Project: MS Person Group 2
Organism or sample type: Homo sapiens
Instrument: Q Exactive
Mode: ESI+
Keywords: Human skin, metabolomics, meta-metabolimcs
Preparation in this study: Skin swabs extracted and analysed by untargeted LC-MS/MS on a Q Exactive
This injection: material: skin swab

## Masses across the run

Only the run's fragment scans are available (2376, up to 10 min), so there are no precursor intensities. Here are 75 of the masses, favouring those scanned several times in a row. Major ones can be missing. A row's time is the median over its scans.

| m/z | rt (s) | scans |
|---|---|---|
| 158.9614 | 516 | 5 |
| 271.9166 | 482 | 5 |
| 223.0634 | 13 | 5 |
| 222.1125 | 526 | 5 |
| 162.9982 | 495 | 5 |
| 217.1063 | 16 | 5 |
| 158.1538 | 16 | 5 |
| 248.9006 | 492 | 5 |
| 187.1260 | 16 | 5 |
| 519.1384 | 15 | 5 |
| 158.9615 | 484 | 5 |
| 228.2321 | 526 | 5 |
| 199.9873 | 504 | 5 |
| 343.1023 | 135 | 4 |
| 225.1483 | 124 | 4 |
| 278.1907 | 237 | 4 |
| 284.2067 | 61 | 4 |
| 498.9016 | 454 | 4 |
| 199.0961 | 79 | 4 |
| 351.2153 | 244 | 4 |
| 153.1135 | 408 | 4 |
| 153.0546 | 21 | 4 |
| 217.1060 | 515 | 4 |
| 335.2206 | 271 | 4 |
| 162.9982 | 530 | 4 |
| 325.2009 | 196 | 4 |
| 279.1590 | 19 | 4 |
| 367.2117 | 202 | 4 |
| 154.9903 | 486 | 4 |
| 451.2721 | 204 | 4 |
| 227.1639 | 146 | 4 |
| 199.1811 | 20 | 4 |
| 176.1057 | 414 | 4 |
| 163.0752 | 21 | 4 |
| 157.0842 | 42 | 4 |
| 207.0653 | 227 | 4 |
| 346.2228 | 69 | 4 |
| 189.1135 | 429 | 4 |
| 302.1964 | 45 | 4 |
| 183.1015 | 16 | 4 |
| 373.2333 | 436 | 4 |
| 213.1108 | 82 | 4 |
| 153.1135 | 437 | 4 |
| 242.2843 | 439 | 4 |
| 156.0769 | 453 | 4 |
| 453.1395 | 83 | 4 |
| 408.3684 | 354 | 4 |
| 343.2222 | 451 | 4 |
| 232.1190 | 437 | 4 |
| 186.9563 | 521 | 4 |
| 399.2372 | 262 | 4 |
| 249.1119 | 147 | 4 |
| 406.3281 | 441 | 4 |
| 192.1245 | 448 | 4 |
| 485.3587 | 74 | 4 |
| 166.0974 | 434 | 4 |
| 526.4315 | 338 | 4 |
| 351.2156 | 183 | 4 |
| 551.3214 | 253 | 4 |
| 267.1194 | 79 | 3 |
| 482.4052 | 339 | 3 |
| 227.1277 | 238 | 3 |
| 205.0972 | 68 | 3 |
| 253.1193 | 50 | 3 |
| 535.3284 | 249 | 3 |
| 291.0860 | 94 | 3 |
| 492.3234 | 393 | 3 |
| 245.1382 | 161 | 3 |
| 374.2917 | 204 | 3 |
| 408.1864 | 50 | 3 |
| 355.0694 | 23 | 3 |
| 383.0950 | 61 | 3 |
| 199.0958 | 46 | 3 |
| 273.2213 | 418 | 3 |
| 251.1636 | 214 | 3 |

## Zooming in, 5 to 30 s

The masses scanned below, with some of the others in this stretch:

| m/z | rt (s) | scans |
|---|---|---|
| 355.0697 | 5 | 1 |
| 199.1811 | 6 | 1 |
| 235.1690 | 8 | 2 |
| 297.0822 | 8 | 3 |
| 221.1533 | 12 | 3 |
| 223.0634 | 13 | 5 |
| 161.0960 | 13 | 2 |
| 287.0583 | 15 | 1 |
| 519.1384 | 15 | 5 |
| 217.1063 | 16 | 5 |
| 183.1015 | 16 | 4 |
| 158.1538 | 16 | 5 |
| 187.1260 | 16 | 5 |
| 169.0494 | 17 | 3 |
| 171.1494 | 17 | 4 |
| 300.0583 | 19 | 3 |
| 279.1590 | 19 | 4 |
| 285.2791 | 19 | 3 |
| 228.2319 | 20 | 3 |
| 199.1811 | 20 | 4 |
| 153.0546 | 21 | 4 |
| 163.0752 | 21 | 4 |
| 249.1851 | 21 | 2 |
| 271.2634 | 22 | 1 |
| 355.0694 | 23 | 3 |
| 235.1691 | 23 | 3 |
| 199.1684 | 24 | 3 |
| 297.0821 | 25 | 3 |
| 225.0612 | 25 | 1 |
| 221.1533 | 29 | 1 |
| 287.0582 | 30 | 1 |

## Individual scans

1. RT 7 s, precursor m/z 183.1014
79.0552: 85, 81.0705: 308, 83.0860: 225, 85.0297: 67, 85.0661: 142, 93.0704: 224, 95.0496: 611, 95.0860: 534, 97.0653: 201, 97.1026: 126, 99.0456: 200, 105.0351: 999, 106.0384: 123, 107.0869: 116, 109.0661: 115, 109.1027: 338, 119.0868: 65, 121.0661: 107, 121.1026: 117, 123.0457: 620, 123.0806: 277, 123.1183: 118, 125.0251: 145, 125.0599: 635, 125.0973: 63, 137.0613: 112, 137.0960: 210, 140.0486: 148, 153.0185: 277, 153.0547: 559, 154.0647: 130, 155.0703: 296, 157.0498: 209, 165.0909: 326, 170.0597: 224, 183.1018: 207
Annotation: Likely formula C10H14O3 ([M+H]+, ion C10H15O3+).
Peaks: 79.0552 = C6H7+ (C4H8O3 lost) | 81.0705 = C6H9+ (C4H6O3 lost) | 83.0860 = C6H11+ (C4H4O3 lost) | 93.0704 = C7H9+ (C3H6O3 lost) | 95.0496 = C6H7O+ (C4H8O2 lost) | 95.0860 = C7H11+ (C3H4O3 lost) | 97.0653 = C6H9O+ (C4H6O2 lost) | 125.0599 = C7H9O2+ (C3H6O lost) | 137.0960 = C9H13O+ (CH2O2 lost) | 153.0547 = C8H9O3+ (C2H6 lost) | 155.0703 = C8H11O3+ (C2H4 lost) | 165.0909 = C10H13O2+ (H2O lost) | 183.1018 = precursor

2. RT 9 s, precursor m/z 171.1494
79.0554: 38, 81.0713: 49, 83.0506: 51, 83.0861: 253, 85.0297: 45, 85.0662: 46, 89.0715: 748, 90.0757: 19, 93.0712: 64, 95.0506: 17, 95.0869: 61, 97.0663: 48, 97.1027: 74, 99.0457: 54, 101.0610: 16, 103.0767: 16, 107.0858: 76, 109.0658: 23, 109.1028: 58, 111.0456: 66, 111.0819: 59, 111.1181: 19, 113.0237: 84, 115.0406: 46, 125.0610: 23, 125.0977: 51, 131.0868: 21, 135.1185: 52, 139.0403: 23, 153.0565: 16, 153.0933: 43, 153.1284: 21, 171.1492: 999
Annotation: Likely formula C9H18N2O ([M+H]+, ion C9H19N2O+).
Possible structures for C9H18N2O [M+H]+ (probability): 3-Cyclohexyl-1,1-dimethylurea, CN(C)C(=O)NC1CCCCC1 (0.24) | 1-Cyclohexyl-3-ethylurea, CCNC(=O)NC1CCCCC1 (0.05) | not listed (0.71)
Peaks: 83.0861 = C6H11+ (C3H8N2O lost) | 89.0715 = C3H9N2O+ (C6H10 lost) | 107.0858 = C8H11+ | 171.1492 = precursor

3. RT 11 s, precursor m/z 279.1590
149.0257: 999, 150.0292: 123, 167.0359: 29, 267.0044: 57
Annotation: Composition C16H23O4+; not identified further. This scan alone may not settle the call. Some main peaks are unassigned, so the spectrum may be mixed.

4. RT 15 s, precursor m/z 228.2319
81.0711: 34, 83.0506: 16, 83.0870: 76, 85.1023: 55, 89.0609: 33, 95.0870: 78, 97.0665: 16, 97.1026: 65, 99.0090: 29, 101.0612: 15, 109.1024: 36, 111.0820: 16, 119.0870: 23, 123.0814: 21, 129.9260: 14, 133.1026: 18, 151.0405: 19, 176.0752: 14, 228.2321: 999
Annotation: Ion formula probably C14H30NO+.

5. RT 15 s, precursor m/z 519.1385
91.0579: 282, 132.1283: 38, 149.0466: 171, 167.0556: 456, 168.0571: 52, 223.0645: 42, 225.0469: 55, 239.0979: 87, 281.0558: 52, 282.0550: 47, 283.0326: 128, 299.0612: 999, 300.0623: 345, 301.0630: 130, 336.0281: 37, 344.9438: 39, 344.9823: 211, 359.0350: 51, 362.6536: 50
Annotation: Reads as siloxane background ion.

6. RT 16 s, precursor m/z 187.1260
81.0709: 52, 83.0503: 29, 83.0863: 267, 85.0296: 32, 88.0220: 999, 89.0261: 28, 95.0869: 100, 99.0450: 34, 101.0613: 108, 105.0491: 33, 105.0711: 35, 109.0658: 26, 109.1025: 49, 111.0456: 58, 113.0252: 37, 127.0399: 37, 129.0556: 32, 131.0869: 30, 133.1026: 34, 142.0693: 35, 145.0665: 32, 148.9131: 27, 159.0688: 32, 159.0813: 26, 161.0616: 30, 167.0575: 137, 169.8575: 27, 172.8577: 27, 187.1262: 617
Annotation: Likely 3-cyclohexyl-1,1-dimethylthiourea, CN(C)C(=S)NC1CCCCC1 (C9H18N2S, [M+H]+). This scan alone may not settle the call.
Possible structures for C9H18N2S [M+H]+ (probability): 3-cyclohexyl-1,1-dimethylthiourea, CN(C)C(=S)NC1CCCCC1 (0.71) | not listed (0.29)
Peaks: 81.0709 = C6H9+ (C3H10N2S lost) | 83.0863 = C6H11+ (C3H8N2S lost) | 88.0220 = C3H6NS+ (C6H13N lost) | 187.1262 = precursor

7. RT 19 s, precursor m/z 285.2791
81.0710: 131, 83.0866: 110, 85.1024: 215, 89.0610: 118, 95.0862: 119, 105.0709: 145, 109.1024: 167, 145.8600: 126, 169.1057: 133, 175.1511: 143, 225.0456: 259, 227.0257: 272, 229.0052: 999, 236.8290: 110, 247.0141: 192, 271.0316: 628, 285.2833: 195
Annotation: Ion formula probably C18H37O2+. Some main peaks are unassigned, so the spectrum may be mixed.

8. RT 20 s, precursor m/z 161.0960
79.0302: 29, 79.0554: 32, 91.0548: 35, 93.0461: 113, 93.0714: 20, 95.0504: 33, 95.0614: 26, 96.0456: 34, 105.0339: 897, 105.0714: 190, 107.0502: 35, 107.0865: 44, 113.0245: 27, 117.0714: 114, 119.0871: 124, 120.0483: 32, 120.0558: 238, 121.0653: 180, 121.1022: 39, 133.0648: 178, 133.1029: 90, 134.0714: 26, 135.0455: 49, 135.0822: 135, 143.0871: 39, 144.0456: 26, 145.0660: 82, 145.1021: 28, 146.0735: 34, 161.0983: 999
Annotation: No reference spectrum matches. Ranked ion formulas (unconfirmed): C11H13O+, score 0.95. Assuming C11H13O+: assigned product ions: 133.0648 C9H9O+, 121.0653 C8H9O+, 107.0865 C8H11+, 105.0339 C7H5O+. Precursor loses C2H4 to 133.0648, C4H8 to 105.0339.

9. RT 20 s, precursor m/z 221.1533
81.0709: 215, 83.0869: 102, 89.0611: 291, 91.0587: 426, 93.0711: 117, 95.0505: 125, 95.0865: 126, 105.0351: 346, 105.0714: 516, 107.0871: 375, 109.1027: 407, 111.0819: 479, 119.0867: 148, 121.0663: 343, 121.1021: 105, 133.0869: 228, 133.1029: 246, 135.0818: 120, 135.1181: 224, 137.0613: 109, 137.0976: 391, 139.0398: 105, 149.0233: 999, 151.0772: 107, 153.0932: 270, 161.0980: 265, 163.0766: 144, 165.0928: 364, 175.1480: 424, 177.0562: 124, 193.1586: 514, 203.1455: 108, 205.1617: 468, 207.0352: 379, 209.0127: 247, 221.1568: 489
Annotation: Likely formula C14H20O2 ([M+H]+, ion C14H21O2+). Some main peaks are unassigned, so the spectrum may be mixed.

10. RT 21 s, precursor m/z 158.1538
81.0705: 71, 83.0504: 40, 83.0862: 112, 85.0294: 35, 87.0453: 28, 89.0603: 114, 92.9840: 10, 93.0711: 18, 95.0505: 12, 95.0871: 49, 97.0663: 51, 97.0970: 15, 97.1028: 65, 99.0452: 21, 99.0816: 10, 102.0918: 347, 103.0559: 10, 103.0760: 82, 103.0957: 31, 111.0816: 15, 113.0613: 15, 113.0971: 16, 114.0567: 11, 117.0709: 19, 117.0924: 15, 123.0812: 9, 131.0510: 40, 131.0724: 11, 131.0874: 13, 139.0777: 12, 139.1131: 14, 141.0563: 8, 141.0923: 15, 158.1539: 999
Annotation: Likely formula C9H19NO ([M+H]+, ion C9H20NO+).
Peaks: 81.0705 = C6H9+ | 83.0862 = C6H11+ (C3H9NO lost) | 102.0918 = C5H12NO+ (C4H8 lost) | 113.0971 = C7H13O+ (C2H7N lost) | 158.1539 = precursor

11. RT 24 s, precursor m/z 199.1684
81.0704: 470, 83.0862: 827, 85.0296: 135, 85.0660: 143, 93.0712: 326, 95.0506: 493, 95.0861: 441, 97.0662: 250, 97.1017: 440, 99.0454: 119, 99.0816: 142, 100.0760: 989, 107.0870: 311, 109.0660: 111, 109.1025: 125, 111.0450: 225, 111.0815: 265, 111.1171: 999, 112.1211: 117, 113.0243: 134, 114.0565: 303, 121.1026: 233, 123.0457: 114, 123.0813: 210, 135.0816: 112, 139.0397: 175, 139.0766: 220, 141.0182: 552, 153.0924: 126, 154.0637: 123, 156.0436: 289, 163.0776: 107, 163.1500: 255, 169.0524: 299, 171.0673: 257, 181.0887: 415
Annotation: Composition C12H23O2+; not identified further.

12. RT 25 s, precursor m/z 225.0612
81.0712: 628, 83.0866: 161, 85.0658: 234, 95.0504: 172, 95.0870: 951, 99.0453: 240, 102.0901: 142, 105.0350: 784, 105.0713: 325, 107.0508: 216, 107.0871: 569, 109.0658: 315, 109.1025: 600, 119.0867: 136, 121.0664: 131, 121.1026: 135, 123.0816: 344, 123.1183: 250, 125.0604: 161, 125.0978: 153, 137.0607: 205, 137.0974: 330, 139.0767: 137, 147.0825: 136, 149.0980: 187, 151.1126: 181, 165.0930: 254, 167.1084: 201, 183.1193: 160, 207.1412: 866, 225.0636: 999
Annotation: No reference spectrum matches. No confident formula.

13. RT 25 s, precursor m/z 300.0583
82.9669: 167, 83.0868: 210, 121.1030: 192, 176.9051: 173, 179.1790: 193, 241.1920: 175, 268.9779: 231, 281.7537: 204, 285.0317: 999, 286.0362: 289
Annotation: Reads as siloxane background ion. This scan alone may not settle the call.

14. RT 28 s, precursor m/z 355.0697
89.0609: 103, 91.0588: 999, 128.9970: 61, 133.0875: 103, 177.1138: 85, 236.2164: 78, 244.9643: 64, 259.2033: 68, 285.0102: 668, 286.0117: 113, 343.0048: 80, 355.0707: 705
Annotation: Reads as siloxane background ion. This scan alone may not settle the call.

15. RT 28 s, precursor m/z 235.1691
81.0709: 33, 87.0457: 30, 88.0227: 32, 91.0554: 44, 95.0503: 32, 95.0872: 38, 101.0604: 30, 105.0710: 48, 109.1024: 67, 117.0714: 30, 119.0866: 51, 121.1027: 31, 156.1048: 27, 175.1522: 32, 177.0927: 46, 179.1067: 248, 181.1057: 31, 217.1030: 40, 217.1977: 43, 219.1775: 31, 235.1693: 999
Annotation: Composition C15H23O2+; not identified further. This scan alone may not settle the call.

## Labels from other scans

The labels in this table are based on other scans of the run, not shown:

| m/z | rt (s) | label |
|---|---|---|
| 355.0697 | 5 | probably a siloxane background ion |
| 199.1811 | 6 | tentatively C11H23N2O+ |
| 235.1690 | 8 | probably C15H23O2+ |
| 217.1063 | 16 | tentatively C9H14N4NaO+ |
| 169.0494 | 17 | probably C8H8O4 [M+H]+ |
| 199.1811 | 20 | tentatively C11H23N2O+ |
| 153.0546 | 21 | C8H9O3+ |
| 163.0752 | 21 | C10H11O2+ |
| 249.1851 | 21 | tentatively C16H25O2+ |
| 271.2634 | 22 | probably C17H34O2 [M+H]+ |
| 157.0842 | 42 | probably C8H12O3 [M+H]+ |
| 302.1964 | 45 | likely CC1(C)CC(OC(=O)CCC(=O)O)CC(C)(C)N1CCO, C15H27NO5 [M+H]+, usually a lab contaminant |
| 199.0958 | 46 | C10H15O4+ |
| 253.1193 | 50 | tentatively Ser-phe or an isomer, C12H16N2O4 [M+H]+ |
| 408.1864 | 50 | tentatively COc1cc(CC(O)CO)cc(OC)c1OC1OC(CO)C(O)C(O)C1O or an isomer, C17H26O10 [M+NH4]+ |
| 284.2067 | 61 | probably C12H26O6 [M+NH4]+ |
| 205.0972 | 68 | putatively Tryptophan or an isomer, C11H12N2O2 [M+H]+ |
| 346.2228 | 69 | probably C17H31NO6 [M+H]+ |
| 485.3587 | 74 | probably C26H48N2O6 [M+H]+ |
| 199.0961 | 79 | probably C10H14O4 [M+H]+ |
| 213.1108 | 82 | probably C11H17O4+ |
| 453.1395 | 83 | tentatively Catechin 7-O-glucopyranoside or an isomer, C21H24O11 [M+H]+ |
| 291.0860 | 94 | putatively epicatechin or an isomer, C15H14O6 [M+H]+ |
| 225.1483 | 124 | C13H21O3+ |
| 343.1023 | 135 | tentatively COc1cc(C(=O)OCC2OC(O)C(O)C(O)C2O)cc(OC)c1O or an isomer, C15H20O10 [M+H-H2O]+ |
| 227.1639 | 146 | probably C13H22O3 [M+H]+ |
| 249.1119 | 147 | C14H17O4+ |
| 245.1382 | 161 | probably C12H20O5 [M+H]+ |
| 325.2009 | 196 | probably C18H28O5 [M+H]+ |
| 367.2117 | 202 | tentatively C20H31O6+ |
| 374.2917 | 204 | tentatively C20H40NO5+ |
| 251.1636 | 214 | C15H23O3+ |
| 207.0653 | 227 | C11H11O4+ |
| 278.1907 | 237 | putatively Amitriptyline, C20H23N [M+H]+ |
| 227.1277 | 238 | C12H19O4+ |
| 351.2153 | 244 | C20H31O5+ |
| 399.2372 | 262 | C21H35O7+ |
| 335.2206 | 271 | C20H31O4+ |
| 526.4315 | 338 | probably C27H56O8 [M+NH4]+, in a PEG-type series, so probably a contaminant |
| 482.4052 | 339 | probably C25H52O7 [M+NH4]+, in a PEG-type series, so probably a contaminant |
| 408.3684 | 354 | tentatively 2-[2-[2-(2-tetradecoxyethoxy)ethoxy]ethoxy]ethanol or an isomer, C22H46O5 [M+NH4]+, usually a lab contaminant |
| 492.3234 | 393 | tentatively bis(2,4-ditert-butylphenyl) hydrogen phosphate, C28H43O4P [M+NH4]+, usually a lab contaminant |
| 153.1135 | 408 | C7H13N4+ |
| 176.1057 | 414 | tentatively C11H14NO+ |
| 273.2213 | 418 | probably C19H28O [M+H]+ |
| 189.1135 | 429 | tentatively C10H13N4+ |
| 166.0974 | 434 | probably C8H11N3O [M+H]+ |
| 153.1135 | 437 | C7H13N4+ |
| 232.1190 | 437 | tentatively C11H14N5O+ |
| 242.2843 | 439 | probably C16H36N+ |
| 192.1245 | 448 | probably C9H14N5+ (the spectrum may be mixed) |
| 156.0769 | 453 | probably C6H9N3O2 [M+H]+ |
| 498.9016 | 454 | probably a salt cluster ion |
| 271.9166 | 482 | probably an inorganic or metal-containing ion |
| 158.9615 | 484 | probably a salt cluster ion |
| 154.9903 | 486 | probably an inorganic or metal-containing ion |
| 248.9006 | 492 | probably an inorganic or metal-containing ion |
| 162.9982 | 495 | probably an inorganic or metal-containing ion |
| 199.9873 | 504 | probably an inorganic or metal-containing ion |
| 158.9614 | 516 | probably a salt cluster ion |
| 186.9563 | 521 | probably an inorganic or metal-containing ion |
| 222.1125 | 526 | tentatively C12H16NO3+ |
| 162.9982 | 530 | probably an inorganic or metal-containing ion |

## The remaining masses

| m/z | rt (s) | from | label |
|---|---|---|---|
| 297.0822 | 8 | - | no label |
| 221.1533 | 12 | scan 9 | probably C14H20O2 [M+H]+ (the spectrum may be mixed) |
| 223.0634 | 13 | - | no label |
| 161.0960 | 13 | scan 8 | no label |
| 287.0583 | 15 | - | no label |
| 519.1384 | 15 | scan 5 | probably a siloxane background ion |
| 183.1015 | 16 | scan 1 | probably C10H14O3 [M+H]+ |
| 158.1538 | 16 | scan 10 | probably C9H19NO [M+H]+ |
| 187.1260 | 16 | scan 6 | likely 3-cyclohexyl-1,1-dimethylthiourea, C9H18N2S [M+H]+ |
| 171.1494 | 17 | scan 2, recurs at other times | probably C9H18N2O [M+H]+ (perhaps background, or a peak's tail) |
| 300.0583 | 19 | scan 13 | probably a siloxane background ion |
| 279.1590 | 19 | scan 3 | probably C16H23O4+ (the spectrum may be mixed) |
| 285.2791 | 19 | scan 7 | tentatively C18H37O2+ (the spectrum may be mixed) |
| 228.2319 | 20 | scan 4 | tentatively C14H30NO+ |
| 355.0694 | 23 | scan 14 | probably a siloxane background ion |
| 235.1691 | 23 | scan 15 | probably C15H23O2+ |
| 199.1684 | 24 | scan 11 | probably C12H23O2+ |
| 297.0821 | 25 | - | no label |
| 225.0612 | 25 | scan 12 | no label |
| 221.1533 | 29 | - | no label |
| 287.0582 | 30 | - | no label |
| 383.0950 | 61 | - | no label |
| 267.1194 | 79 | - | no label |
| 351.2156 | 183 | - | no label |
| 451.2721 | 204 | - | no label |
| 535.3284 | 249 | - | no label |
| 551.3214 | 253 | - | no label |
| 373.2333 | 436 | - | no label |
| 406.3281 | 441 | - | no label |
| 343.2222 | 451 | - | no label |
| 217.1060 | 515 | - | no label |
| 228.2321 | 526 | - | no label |